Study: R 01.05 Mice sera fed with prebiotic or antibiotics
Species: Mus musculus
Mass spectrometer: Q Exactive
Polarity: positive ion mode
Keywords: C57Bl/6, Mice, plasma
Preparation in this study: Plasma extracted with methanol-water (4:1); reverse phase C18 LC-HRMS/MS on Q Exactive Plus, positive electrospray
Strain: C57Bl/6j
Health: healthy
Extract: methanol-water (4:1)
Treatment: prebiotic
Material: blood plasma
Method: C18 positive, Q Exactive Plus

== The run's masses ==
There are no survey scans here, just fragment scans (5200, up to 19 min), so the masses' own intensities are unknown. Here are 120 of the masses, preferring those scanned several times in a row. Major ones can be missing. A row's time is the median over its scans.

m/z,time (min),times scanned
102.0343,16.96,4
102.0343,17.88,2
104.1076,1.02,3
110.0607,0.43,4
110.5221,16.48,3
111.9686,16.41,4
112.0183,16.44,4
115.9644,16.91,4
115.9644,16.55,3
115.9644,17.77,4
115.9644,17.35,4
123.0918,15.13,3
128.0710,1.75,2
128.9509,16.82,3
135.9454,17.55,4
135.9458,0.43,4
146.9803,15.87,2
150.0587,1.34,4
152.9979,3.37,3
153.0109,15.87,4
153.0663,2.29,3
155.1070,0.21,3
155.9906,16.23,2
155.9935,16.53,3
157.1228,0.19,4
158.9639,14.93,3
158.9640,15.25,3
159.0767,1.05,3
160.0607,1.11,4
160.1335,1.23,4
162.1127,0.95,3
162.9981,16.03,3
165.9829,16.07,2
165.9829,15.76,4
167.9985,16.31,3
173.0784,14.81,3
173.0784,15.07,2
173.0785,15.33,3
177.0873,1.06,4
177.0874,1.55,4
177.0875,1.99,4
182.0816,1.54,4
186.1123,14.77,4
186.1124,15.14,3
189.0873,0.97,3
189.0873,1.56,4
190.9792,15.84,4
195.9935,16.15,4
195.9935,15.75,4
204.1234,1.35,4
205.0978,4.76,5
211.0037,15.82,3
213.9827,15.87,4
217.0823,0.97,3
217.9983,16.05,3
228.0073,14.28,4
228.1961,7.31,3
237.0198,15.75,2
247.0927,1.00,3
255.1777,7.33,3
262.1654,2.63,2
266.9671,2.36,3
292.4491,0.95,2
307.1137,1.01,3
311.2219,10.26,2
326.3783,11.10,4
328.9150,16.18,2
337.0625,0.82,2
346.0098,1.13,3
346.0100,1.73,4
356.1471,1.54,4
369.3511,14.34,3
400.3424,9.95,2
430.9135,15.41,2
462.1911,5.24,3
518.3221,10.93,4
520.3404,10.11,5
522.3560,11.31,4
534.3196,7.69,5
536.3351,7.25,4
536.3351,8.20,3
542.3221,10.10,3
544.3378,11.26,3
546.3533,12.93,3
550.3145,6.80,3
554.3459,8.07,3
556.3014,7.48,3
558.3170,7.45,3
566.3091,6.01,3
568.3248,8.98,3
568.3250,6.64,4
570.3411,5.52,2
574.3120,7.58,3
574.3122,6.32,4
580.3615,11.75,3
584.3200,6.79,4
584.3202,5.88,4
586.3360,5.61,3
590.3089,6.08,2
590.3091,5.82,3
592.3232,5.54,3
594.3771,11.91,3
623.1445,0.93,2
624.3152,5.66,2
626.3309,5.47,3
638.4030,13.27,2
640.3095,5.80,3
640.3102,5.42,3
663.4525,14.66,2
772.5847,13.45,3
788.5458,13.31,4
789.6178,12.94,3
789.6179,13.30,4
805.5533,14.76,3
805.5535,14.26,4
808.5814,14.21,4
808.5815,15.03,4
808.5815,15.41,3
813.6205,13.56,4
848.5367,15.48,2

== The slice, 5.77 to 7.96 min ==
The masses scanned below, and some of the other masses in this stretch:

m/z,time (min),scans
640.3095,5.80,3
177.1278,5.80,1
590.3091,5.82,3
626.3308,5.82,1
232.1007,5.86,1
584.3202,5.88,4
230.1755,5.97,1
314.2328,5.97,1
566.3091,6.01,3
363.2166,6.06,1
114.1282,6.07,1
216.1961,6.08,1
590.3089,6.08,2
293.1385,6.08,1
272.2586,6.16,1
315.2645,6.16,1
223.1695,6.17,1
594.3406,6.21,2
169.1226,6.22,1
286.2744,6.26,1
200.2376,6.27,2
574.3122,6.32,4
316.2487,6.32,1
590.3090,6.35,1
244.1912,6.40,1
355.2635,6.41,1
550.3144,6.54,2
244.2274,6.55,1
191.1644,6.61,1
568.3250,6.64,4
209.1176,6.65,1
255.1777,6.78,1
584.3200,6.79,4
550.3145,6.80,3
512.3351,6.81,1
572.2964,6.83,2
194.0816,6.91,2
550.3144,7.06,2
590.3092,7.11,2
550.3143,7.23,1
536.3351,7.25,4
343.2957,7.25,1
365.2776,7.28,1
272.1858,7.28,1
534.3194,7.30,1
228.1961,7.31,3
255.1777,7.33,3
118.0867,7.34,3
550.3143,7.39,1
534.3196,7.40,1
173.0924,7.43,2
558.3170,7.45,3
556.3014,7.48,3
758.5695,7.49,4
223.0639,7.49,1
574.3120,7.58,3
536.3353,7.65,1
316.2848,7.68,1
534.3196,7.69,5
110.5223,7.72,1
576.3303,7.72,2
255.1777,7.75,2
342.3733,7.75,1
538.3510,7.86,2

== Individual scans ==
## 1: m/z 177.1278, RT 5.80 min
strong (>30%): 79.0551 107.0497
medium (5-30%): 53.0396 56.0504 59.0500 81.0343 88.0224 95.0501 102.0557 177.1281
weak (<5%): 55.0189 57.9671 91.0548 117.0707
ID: The ion is C12H17O+. (p = 0.95).
Peak formulas, by exact mass: m/z 53.0396 C4H5+; m/z 55.0189 C3H3O+; m/z 59.0500 C3H7O+; m/z 79.0551 C6H7+ loss of C6H10O; m/z 81.0343 C5H5O+ loss of C7H12; m/z 95.0501 C6H7O+ loss of C6H10; m/z 107.0497 C7H7O+ loss of C5H10; m/z 117.0707 C9H9+ loss of C3H8O; m/z 177.1281 C12H17O+ precursor

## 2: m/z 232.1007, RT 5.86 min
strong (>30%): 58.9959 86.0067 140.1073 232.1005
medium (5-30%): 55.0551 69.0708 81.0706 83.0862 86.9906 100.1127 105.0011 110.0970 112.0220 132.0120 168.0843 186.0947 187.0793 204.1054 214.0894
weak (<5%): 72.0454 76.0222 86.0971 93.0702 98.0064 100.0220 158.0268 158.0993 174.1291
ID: Best ion formula, uncertain: C10H18NO3S+. (p = 0.66).
Peak formulas, by exact mass: m/z 55.0551 C4H7+; m/z 58.9959 C2H3S+; m/z 69.0708 C5H9+; m/z 72.0454 C3H6NO+; m/z 76.0222 C2H6NS+; m/z 81.0706 C6H9+; m/z 83.0862 C6H11+; m/z 86.0067 C3H4NS+; m/z 86.0971 C5H12N+; m/z 86.9906 C3H3OS+; m/z 93.0702 C7H9+; m/z 100.0220 C4H6NS+; m/z 100.1127 C6H14N+; m/z 105.0011 C3H5O2S+; m/z 110.0970 C7H12N+; m/z 112.0220 C5H6NS+; m/z 132.0120 C4H6NO2S+; m/z 140.1073 C8H14NO+ loss of C2H4O2S; m/z 168.0843 C9H14NS+ loss of CH2O2 + H2O; m/z 187.0793 C9H15O2S+ loss of CH3NO; m/z 204.1054 C9H18NO2S+ loss of CO; m/z 232.1005 C10H18NO3S+ precursor
Chance of each structure for C10H17NO3S [M+H]+: CCCCCC(=O)C1NC(C(=O)O)CS1 (in silico) 0.17; none of these 0.83

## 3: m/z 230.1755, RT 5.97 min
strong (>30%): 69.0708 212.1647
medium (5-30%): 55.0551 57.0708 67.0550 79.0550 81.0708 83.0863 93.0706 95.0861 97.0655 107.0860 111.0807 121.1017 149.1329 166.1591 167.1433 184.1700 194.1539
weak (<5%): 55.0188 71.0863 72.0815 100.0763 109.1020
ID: Ion C12H24NO3+, likely [M+H]+ of C12H23NO3; structure open. (p = 0.77).
Peak formulas, by exact mass: m/z 55.0551 C4H7+; m/z 57.0708 C4H9+; m/z 67.0550 C5H7+; m/z 69.0708 C5H9+; m/z 72.0815 C4H10N+; m/z 79.0550 C6H7+; m/z 81.0708 C6H9+; m/z 83.0863 C6H11+; m/z 93.0706 C7H9+; m/z 95.0861 C7H11+; m/z 97.0655 C6H9O+; m/z 100.0763 C5H10NO+; m/z 107.0860 C8H11+; m/z 111.0807 C7H11O+; m/z 121.1017 C9H13+; m/z 149.1329 C11H17+; m/z 166.1591 C11H20N+ loss of CH2O2 + H2O; m/z 167.1433 C11H19O+ loss of CH5NO2; m/z 184.1700 C11H22NO+ loss of CH2O2; m/z 212.1647 C12H22NO2+ loss of H2O

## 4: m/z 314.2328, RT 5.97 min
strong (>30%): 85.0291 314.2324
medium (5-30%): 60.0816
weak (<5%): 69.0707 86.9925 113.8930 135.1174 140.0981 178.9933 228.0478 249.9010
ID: The ion is C17H32NO4+. (p = 1.00). Likely class: Fatty Acyls.
Peak formulas, by exact mass: m/z 60.0816 C3H10N+; m/z 69.0707 C5H9+; m/z 85.0291 C4H5O2+; m/z 314.2324 C17H32NO4+ precursor

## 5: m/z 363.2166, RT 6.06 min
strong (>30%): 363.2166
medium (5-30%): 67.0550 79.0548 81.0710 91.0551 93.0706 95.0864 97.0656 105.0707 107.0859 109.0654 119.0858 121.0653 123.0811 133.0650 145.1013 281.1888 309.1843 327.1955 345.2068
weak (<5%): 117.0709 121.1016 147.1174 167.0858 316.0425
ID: Ion C21H31O5+, likely [M+H]+ of C21H30O5; structure open. (p = 0.94). Likely class: Steroids and steroid derivatives.
Peak formulas, by exact mass: m/z 67.0550 C5H7+; m/z 79.0548 C6H7+; m/z 81.0710 C6H9+; m/z 91.0551 C7H7+; m/z 93.0706 C7H9+; m/z 95.0864 C7H11+; m/z 97.0656 C6H9O+; m/z 105.0707 C8H9+; m/z 107.0859 C8H11+; m/z 109.0654 C7H9O+; m/z 117.0709 C9H9+; m/z 119.0858 C9H11+; m/z 121.0653 C8H9O+; m/z 121.1016 C9H13+; m/z 123.0811 C8H11O+; m/z 133.0650 C9H9O+; m/z 145.1013 C11H13+; m/z 147.1174 C11H15+; m/z 167.0858 C13H11+; m/z 345.2068 C21H29O4+ loss of H2O; m/z 363.2166 C21H31O5+ precursor
Chance of each structure for C21H30O5 [M+H]+: Hydrocortisone, CC12CCC(=O)C=C1CCC1C2C(O)CC2(C)C1CCC2(O)C(=O)CO 0.13; 6-Hydroxycorticosterone, CC12CCC(=O)C=C1C(O)CC1C2C(O)CC2(C)C(C(=O)CO)CCC12 0.07; CC12CCC(=O)C=C1CCC1C2C(O)CC2(C=O)C(C(O)CO)CCC12 0.06; CC12CCC(=O)C=C1CCC1C2C(O)CC2(C)C(C(=O)C(O)O)CCC12 0.05; none of these 0.69

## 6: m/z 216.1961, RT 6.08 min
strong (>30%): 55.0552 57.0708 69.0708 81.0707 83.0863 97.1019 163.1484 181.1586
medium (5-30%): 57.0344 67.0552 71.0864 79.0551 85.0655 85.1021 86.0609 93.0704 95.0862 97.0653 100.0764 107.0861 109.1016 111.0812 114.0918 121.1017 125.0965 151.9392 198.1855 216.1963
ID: The ion is C12H26NO2+. (p = 1.00). Likely class: Fatty Acyls.
Peak formulas, by exact mass: m/z 55.0552 C4H7+; m/z 57.0344 C3H5O+; m/z 57.0708 C4H9+; m/z 67.0552 C5H7+; m/z 69.0708 C5H9+; m/z 71.0864 C5H11+; m/z 79.0551 C6H7+; m/z 81.0707 C6H9+; m/z 83.0863 C6H11+; m/z 85.0655 C5H9O+; m/z 85.1021 C6H13+; m/z 86.0609 C4H8NO+; m/z 93.0704 C7H9+; m/z 95.0862 C7H11+; m/z 97.0653 C6H9O+; m/z 97.1019 C7H13+; m/z 100.0764 C5H10NO+; m/z 107.0861 C8H11+; m/z 109.1016 C8H13+; m/z 111.0812 C7H11O+; m/z 114.0918 C6H12NO+; m/z 121.1017 C9H13+; m/z 163.1484 C12H19+ loss of 2 H2O + NH3; m/z 198.1855 C12H24NO+ loss of H2O; m/z 216.1963 C12H26NO2+ precursor

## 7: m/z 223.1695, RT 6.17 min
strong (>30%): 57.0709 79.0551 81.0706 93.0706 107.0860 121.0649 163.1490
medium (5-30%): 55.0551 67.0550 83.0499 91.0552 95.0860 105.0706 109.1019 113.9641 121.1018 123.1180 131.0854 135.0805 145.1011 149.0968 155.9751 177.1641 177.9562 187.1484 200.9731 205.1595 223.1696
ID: The ion is C14H23O2+. (p = 1.00).
Peak formulas, by exact mass: m/z 55.0551 C4H7+; m/z 57.0709 C4H9+; m/z 67.0550 C5H7+; m/z 79.0551 C6H7+; m/z 81.0706 C6H9+; m/z 83.0499 C5H7O+; m/z 91.0552 C7H7+; m/z 93.0706 C7H9+; m/z 95.0860 C7H11+; m/z 105.0706 C8H9+; m/z 107.0860 C8H11+; m/z 109.1019 C8H13+; m/z 121.0649 C8H9O+; m/z 121.1018 C9H13+; m/z 123.1180 C9H15+; m/z 135.0805 C9H11O+ loss of C5H12O; m/z 145.1011 C11H13+; m/z 149.0968 C10H13O+ loss of C4H10O; m/z 163.1490 C12H19+ loss of C2H4O2; m/z 177.1641 C13H21+ loss of CH2O2; m/z 187.1484 C14H19+ loss of 2 H2O; m/z 205.1595 C14H21O+ loss of H2O; m/z 223.1696 C14H23O2+ precursor

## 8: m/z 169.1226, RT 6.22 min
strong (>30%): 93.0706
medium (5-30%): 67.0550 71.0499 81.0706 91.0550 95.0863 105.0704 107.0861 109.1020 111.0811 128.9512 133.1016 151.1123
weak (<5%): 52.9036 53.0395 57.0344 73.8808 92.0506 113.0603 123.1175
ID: Ion C10H17O2+, likely [M+H]+ of C10H16O2; structure open. (p = 0.83).
Peak formulas, by exact mass: m/z 57.0344 C3H5O+; m/z 67.0550 C5H7+; m/z 71.0499 C4H7O+ loss of C6H10O; m/z 81.0706 C6H9+ loss of C4H8O2; m/z 91.0550 C7H7+; m/z 93.0706 C7H9+ loss of C3H8O2; m/z 95.0863 C7H11+ loss of C3H6O2; m/z 105.0704 C8H9+; m/z 107.0861 C8H11+ loss of C2H6O2; m/z 109.1020 C8H13+ loss of C2H4O2; m/z 111.0811 C7H11O+ loss of C3H6O; m/z 113.0603 C6H9O2+ loss of C4H8; m/z 123.1175 C9H15+ loss of CH2O2; m/z 133.1016 C10H13+ loss of 2 H2O; m/z 151.1123 C10H15O+ loss of H2O

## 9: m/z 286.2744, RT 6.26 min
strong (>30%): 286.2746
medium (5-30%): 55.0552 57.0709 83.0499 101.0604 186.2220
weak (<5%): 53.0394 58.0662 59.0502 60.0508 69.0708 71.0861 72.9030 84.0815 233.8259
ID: Ion C17H36NO2+, likely [M]+ of C17H36NO2; structure open. (p = 0.94). Likely class: Fatty Acyls.
Peak formulas, by exact mass: m/z 55.0552 C4H7+; m/z 57.0709 C4H9+; m/z 58.0662 C3H8N+; m/z 59.0502 C3H7O+; m/z 83.0499 C5H7O+; m/z 84.0815 C5H10N+; m/z 101.0604 C5H9O2+; m/z 186.2220 C12H28N+; m/z 286.2746 C17H36NO2+ precursor
Chance of each structure for C17H36NO2 [M]+: CCCCCCCCCC[N+](C)(C)CCCCC(=O)O (in silico) 0.23; none of these 0.77

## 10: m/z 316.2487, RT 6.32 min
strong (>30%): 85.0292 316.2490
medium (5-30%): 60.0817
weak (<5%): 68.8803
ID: CAR 10:0, C17H33NO4, [M+H]+; acylcarnitine by its class-specific fragments.
Peak formulas, by exact mass: m/z 60.0817 C3H10N+; m/z 85.0292 C4H5O2+; m/z 316.2490 C17H34NO4+ precursor

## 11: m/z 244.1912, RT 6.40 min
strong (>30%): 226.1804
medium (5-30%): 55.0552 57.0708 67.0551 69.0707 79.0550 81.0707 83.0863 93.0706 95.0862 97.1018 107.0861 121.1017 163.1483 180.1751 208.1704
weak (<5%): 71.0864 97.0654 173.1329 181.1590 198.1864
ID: Ion C13H26NO3+, likely [M+H]+ of C13H25NO3; structure open. (p = 0.98). Likely class: Fatty Acyls.
Peak formulas, by exact mass: m/z 55.0552 C4H7+; m/z 57.0708 C4H9+; m/z 67.0551 C5H7+; m/z 69.0707 C5H9+; m/z 71.0864 C5H11+; m/z 79.0550 C6H7+; m/z 81.0707 C6H9+; m/z 83.0863 C6H11+; m/z 93.0706 C7H9+; m/z 95.0862 C7H11+; m/z 97.0654 C6H9O+; m/z 97.1018 C7H13+; m/z 107.0861 C8H11+; m/z 121.1017 C9H13+; m/z 163.1483 C12H19+; m/z 173.1329 C13H17+; m/z 180.1751 C12H22N+ loss of CH2O2 + H2O; m/z 181.1590 C12H21O+ loss of CH5NO2; m/z 208.1704 C13H22NO+ loss of 2 H2O; m/z 226.1804 C13H24NO2+ loss of H2O
Chance of each structure for C13H25NO3 [M+H]+: 13-amino-13-oxotridecanoic acid, NC(=O)CCCCCCCCCCCC(=O)O (in silico) 0.21; none of these 0.79

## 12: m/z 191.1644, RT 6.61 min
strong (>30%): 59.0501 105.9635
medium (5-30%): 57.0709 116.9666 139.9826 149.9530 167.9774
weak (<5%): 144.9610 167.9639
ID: Ion C10H23O3+, likely [M+H]+ of C10H22O3; structure open. (p = 0.97). Likely class: Organooxygen compounds.
Peak formulas, by exact mass: m/z 57.0709 C4H9+; m/z 59.0501 C3H7O+
Chance of each structure for C10H22O3 [M+H]+: 1-(1-butoxypropan-2-yloxy)propan-2-ol, CCCCOCC(C)OCC(C)O 0.21; 3-(3-butoxypropoxy)propan-1-ol, CCCCOCCCOCCCO (in silico) 0.05; 2-(2-butoxypropoxy)propan-1-ol, CCCCOC(C)COC(C)CO 0.04; none of these 0.70

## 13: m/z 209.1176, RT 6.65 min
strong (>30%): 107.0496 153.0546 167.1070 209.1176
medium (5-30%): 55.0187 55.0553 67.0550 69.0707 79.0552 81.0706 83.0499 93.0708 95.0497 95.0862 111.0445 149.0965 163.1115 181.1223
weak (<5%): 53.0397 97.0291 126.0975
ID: The ion is C12H17O3+. Possibly formed in the source. (p = 1.00).
Peak formulas, by exact mass: m/z 53.0397 C4H5+; m/z 55.0187 C3H3O+; m/z 55.0553 C4H7+; m/z 67.0550 C5H7+; m/z 69.0707 C5H9+; m/z 79.0552 C6H7+; m/z 81.0706 C6H9+; m/z 83.0499 C5H7O+; m/z 93.0708 C7H9+; m/z 95.0497 C6H7O+; m/z 95.0862 C7H11+; m/z 97.0291 C5H5O2+; m/z 107.0496 C7H7O+; m/z 111.0445 C6H7O2+ loss of C6H10O; m/z 149.0965 C10H13O+ loss of C2H4O2; m/z 153.0546 C8H9O3+ loss of C4H8; m/z 167.1070 C10H15O2+ loss of C2H2O; m/z 209.1176 C12H17O3+ precursor

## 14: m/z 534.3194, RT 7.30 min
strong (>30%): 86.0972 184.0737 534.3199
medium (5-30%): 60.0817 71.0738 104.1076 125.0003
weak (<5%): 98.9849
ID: Probably PC 18:2, C26H48NO8P, as [M+H]+. (p = 0.72).
Peak formulas, by exact mass: m/z 60.0817 C3H10N+; m/z 86.0972 C5H12N+; m/z 104.1076 C5H14NO+; m/z 125.0003 C2H6O4P+; m/z 184.0737 C5H15NO4P+; m/z 534.3199 C26H49NO8P+ precursor

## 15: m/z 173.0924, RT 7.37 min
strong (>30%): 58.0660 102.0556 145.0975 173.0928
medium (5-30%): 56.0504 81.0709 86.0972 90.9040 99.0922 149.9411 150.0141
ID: The ion is C7H13N2O3+. (p = 0.99). Likely class: Carboxylic acids and derivatives.
Peak formulas, by exact mass: m/z 56.0504 C3H6N+; m/z 58.0660 C3H8N+; m/z 81.0709 C6H9+ loss of CH4N2O3; m/z 86.0972 C5H12N+ loss of C2HNO3; m/z 99.0922 C5H11N2+ loss of C2H2O3; m/z 102.0556 C4H8NO2+ loss of C3H5NO; m/z 145.0975 C6H13N2O2+ loss of CO; m/z 173.0928 C7H13N2O3+ precursor

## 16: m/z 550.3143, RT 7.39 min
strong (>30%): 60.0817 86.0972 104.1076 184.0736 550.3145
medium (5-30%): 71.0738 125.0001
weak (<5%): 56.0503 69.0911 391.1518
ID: The ion is C26H49NO9P+. (p = 0.93). Likely class: Glycerophospholipids.
Peak formulas, by exact mass: m/z 60.0817 C3H10N+; m/z 86.0972 C5H12N+; m/z 104.1076 C5H14NO+; m/z 125.0001 C2H6O4P+; m/z 184.0736 C5H15NO4P+; m/z 550.3145 C26H49NO9P+ precursor

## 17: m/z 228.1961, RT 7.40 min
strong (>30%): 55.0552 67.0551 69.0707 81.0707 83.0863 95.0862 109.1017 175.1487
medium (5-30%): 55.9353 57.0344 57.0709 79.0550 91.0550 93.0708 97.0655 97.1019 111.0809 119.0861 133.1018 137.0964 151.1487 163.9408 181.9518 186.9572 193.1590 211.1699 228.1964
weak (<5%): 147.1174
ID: The ion is C13H26NO2+. (p = 1.00).
Peak formulas, by exact mass: m/z 55.0552 C4H7+; m/z 57.0344 C3H5O+; m/z 57.0709 C4H9+; m/z 67.0551 C5H7+; m/z 69.0707 C5H9+; m/z 79.0550 C6H7+; m/z 81.0707 C6H9+; m/z 83.0863 C6H11+; m/z 91.0550 C7H7+; m/z 93.0708 C7H9+; m/z 95.0862 C7H11+; m/z 97.0655 C6H9O+; m/z 97.1019 C7H13+; m/z 109.1017 C8H13+; m/z 111.0809 C7H11O+; m/z 119.0861 C9H11+; m/z 133.1018 C10H13+; m/z 147.1174 C11H15+; m/z 151.1487 C11H19+ loss of C2H7NO2; m/z 175.1487 C13H19+ loss of 2 H2O + NH3; m/z 193.1590 C13H21O+ loss of H2O + NH3; m/z 211.1699 C13H23O2+ loss of NH3; m/z 228.1964 C13H26NO2+ precursor

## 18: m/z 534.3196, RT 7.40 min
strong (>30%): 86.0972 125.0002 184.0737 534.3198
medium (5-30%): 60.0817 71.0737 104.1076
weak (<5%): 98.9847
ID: Probably PC 18:2, C26H48NO8P, as [M+H]+. (p = 0.72).
Peak formulas, by exact mass: m/z 60.0817 C3H10N+; m/z 86.0972 C5H12N+; m/z 104.1076 C5H14NO+; m/z 125.0002 C2H6O4P+; m/z 184.0737 C5H15NO4P+; m/z 534.3198 C26H49NO8P+ precursor

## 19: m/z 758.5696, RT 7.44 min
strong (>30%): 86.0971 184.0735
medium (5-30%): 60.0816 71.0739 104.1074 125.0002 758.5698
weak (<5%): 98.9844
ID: Level 3: PC 34:2 | C42H80NO8P | [M+H]+.
Peak formulas, by exact mass: m/z 60.0816 C3H10N+; m/z 86.0971 C5H12N+; m/z 104.1074 C5H14NO+; m/z 125.0002 C2H6O4P+; m/z 184.0735 C5H15NO4P+; m/z 758.5698 C42H81NO8P+ precursor

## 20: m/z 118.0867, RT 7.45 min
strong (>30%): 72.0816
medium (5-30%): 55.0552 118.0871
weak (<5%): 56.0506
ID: The ion is C5H12NO2+. (p = 1.00). Likely class: Carboxylic acids and derivatives.
Peak formulas, by exact mass: m/z 55.0552 C4H7+ loss of CH5NO2; m/z 72.0816 C4H10N+ loss of CH2O2; m/z 118.0871 C5H12NO2+ precursor

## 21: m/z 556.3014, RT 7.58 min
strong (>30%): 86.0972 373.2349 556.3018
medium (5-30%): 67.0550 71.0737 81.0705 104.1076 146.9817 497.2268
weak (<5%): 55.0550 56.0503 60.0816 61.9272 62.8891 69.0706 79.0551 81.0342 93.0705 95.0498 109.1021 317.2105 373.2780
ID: Appears at about the same time as scan 18, and together they fit one molecule, C26H48NO8P, as [M+H]+ there and [M+Na]+ here. The ion is then C26H48NNaO8P+.
Peak formulas, by exact mass: m/z 55.0550 C4H7+; m/z 56.0503 C3H6N+; m/z 60.0816 C3H10N+; m/z 67.0550 C5H7+; m/z 69.0706 C5H9+; m/z 79.0551 C6H7+; m/z 81.0342 C5H5O+; m/z 81.0705 C6H9+; m/z 86.0972 C5H12N+; m/z 93.0705 C7H9+; m/z 95.0498 C6H7O+; m/z 104.1076 C5H14NO+; m/z 109.1021 C8H13+; m/z 146.9817 C2H5NaO4P+; m/z 317.2105 C18H30NaO3+; m/z 556.3018 C26H48NNaO8P+ precursor

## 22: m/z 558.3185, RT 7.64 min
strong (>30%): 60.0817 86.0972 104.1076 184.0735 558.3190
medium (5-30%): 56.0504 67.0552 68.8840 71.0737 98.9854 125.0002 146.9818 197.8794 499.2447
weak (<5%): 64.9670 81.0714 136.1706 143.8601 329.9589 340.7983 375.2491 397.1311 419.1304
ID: A weak lead: LPC 20:5;O, C28H48NO8P, [M+H]+. (p = 0.64).
Peak formulas, by exact mass: m/z 56.0504 C3H6N+; m/z 60.0817 C3H10N+; m/z 67.0552 C5H7+; m/z 86.0972 C5H12N+; m/z 98.9854 H4O4P+; m/z 104.1076 C5H14NO+; m/z 125.0002 C2H6O4P+; m/z 184.0735 C5H15NO4P+; m/z 558.3190 C28H49NO8P+ precursor

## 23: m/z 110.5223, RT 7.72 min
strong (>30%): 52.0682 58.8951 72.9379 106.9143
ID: Likely inorganic or metal-containing ion. (p = 0.65)

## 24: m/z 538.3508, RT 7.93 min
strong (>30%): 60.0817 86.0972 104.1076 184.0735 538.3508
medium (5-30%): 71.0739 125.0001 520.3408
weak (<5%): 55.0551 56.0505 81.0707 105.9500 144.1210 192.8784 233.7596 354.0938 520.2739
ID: Probably LPC 18:1;O, C26H52NO8P, as [M+H]+. (p = 0.89).
Peak formulas, by exact mass: m/z 60.0817 C3H10N+; m/z 86.0972 C5H12N+; m/z 104.1076 C5H14NO+; m/z 125.0001 C2H6O4P+; m/z 184.0735 C5H15NO4P+; m/z 520.3408 C26H51NO7P+ loss of H2O; m/z 538.3508 C26H53NO8P+ precursor

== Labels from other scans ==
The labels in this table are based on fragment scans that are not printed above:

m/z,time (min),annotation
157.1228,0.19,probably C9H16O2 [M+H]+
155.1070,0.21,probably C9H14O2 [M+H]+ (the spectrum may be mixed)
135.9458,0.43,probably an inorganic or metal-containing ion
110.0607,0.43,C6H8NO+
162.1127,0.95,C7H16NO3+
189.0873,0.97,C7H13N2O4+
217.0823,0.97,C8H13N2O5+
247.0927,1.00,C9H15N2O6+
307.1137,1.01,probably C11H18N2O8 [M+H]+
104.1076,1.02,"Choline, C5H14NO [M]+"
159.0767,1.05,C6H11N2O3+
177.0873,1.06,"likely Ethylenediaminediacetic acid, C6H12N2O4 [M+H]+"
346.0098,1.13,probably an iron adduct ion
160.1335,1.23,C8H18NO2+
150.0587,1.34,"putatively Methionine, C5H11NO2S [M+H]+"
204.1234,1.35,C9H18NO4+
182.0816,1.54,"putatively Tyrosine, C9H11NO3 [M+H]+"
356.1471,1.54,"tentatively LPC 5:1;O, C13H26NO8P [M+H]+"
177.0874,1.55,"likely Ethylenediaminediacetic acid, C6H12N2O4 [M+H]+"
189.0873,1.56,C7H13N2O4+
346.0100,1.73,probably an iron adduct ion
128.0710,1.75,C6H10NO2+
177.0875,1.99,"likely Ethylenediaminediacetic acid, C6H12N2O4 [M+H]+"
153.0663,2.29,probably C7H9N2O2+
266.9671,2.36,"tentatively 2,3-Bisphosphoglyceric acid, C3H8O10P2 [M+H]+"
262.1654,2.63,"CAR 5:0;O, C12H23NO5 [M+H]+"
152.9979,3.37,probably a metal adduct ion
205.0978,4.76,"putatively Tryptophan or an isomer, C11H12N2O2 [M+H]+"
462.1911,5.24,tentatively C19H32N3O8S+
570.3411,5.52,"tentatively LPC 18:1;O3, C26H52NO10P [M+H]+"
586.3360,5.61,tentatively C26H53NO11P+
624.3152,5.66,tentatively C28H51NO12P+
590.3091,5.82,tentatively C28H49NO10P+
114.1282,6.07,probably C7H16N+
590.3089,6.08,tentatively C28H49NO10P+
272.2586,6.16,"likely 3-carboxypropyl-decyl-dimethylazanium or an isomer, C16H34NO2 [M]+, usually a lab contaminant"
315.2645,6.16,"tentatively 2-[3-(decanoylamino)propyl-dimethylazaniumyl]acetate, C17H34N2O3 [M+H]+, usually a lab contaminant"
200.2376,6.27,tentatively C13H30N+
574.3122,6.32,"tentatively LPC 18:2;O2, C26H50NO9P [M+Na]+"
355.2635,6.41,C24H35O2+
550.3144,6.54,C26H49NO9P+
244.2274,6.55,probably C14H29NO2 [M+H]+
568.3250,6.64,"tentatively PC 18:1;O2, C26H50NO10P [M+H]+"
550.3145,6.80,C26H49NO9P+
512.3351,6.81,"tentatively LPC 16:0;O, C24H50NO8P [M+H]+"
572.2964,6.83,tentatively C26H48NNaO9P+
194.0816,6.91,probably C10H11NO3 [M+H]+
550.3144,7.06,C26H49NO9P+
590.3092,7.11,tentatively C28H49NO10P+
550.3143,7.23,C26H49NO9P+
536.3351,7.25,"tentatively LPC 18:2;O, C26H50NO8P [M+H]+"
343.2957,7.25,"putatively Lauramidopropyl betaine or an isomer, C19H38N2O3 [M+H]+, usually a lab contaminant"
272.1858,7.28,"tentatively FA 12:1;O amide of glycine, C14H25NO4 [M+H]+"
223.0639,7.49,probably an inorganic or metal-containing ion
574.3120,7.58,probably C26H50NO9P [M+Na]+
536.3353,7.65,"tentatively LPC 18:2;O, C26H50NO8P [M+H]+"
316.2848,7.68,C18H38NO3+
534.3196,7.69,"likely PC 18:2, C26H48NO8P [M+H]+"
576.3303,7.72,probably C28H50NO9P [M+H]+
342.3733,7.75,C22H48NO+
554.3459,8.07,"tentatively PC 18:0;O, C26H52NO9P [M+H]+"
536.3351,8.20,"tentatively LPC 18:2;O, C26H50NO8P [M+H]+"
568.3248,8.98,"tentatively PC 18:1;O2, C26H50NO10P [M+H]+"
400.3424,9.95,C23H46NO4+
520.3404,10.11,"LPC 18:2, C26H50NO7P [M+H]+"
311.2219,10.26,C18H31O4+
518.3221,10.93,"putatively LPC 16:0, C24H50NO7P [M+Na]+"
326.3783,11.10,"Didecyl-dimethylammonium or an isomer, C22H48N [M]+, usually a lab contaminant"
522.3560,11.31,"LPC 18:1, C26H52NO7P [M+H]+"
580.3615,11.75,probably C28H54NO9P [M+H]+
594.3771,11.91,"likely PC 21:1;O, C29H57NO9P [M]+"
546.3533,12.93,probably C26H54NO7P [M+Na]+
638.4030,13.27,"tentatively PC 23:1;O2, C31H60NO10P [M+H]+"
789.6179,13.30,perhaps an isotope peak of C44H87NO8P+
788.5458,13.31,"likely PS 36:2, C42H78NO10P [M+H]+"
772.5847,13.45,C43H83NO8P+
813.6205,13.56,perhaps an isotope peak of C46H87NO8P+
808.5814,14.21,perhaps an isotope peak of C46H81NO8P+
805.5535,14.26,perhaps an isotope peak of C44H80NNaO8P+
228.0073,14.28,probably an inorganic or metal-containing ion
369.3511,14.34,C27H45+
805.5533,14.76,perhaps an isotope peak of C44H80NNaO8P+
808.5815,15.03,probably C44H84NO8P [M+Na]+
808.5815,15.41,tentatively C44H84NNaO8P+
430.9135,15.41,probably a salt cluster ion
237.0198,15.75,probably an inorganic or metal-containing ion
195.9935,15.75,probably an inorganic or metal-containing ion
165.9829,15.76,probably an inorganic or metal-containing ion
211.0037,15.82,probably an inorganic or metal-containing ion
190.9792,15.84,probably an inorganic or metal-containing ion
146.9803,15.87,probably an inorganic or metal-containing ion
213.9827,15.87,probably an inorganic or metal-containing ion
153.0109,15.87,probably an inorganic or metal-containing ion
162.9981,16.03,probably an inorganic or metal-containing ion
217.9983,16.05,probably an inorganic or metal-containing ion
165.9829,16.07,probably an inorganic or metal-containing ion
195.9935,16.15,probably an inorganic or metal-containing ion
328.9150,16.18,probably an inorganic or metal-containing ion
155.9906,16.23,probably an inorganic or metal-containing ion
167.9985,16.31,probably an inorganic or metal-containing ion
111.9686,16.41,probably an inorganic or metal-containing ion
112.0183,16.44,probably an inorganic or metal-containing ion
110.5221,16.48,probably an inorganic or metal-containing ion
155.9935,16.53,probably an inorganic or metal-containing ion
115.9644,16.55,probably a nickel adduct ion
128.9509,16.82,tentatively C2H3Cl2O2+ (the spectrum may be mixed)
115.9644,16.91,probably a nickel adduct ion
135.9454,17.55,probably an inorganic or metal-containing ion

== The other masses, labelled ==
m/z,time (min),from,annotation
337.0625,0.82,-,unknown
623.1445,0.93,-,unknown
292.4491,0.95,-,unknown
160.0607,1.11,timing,probably [M+H-NH3]+ of the molecule that gives 177.0873 (likely Ethylenediaminediacetic acid)
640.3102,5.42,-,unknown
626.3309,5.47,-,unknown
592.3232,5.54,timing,probably [M+Na]+ of the molecule that gives 570.3411 (tentatively LPC 18:1;O3)
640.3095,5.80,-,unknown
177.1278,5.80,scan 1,C12H17O+
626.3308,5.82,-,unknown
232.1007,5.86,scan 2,tentatively C10H18NO3S+
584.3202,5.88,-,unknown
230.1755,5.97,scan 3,probably C12H23NO3 [M+H]+
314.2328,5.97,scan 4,C17H32NO4+
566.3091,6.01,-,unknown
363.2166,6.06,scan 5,probably C21H30O5 [M+H]+
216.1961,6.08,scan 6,C12H26NO2+
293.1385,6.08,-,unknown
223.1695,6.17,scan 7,C14H23O2+
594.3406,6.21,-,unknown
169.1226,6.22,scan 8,probably C10H16O2 [M+H]+
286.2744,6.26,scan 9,probably C17H36NO2 [M]+
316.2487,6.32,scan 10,"CAR 10:0, C17H33NO4 [M+H]+"
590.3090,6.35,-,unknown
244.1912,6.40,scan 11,probably C13H25NO3 [M+H]+
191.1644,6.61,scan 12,probably C10H22O3 [M+H]+
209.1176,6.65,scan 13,C12H17O3+
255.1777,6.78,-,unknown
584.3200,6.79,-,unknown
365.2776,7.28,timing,"probably [M+Na]+ of the molecule that gives 343.2957 (putatively Lauramidopropyl betaine or an isomer), usually a lab contaminant"
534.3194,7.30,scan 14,"likely PC 18:2, C26H48NO8P [M+H]+"
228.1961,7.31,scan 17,C13H26NO2+
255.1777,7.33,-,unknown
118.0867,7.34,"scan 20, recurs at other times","C5H12NO2+ (perhaps background, or a peak's tail)"
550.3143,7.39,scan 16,C26H49NO9P+
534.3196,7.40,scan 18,"likely PC 18:2, C26H48NO8P [M+H]+"
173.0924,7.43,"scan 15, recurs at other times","C7H13N2O3+ (perhaps background, or a peak's tail)"
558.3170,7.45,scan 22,"tentatively LPC 20:5;O, C28H48NO8P [M+H]+"
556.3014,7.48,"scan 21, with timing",probably [M+Na]+ of the molecule that gives 534.3196 (likely PC 18:2)
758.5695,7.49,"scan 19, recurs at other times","PC 34:2, C42H80NO8P [M+H]+ (perhaps background, or a peak's tail)"
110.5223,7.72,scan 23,probably an inorganic or metal-containing ion
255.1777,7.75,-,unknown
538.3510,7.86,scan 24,"likely LPC 18:1;O, C26H52NO8P [M+H]+"
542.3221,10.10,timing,probably [M+Na]+ of the molecule that gives 520.3404 (LPC 18:2)
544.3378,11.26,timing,probably [M+Na]+ of the molecule that gives 522.3560 (LPC 18:1)
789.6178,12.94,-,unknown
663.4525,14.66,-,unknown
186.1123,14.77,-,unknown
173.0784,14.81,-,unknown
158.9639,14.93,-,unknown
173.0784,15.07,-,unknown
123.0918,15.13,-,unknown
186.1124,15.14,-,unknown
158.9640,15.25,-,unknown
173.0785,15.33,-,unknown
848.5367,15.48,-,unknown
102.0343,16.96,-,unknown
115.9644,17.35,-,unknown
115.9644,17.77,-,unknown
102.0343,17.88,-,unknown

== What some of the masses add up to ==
- At 1.06 min, 2 masses probably come from one molecule, likely Ethylenediaminediacetic acid (C6H12N2O4): 177.0873 [M+H]+ and 160.0607 [M+H-NH3]+.
- At 5.52 min, 2 masses probably come from one molecule, tentatively LPC 18:1;O3 (C26H52NO10P): 570.3411 [M+H]+ and 592.3232 [M+Na]+.
- At 7.25 min, 2 masses probably come from one molecule, putatively Lauramidopropyl betaine or an isomer (C19H38N2O3), usually a lab contaminant: 343.2957 [M+H]+ and 365.2776 [M+Na]+.
- At 7.40 min, 2 masses probably come from one molecule, likely PC 18:2 (C26H48NO8P): 534.3196 [M+H]+ and 556.3014 [M+Na]+.
- At 10.11 min, 2 masses probably come from one molecule, LPC 18:2 (C26H50NO7P): 520.3404 [M+H]+ and 542.3221 [M+Na]+.
- At 11.31 min, 2 masses probably come from one molecule, LPC 18:1 (C26H52NO7P): 522.3560 [M+H]+ and 544.3378 [M+Na]+.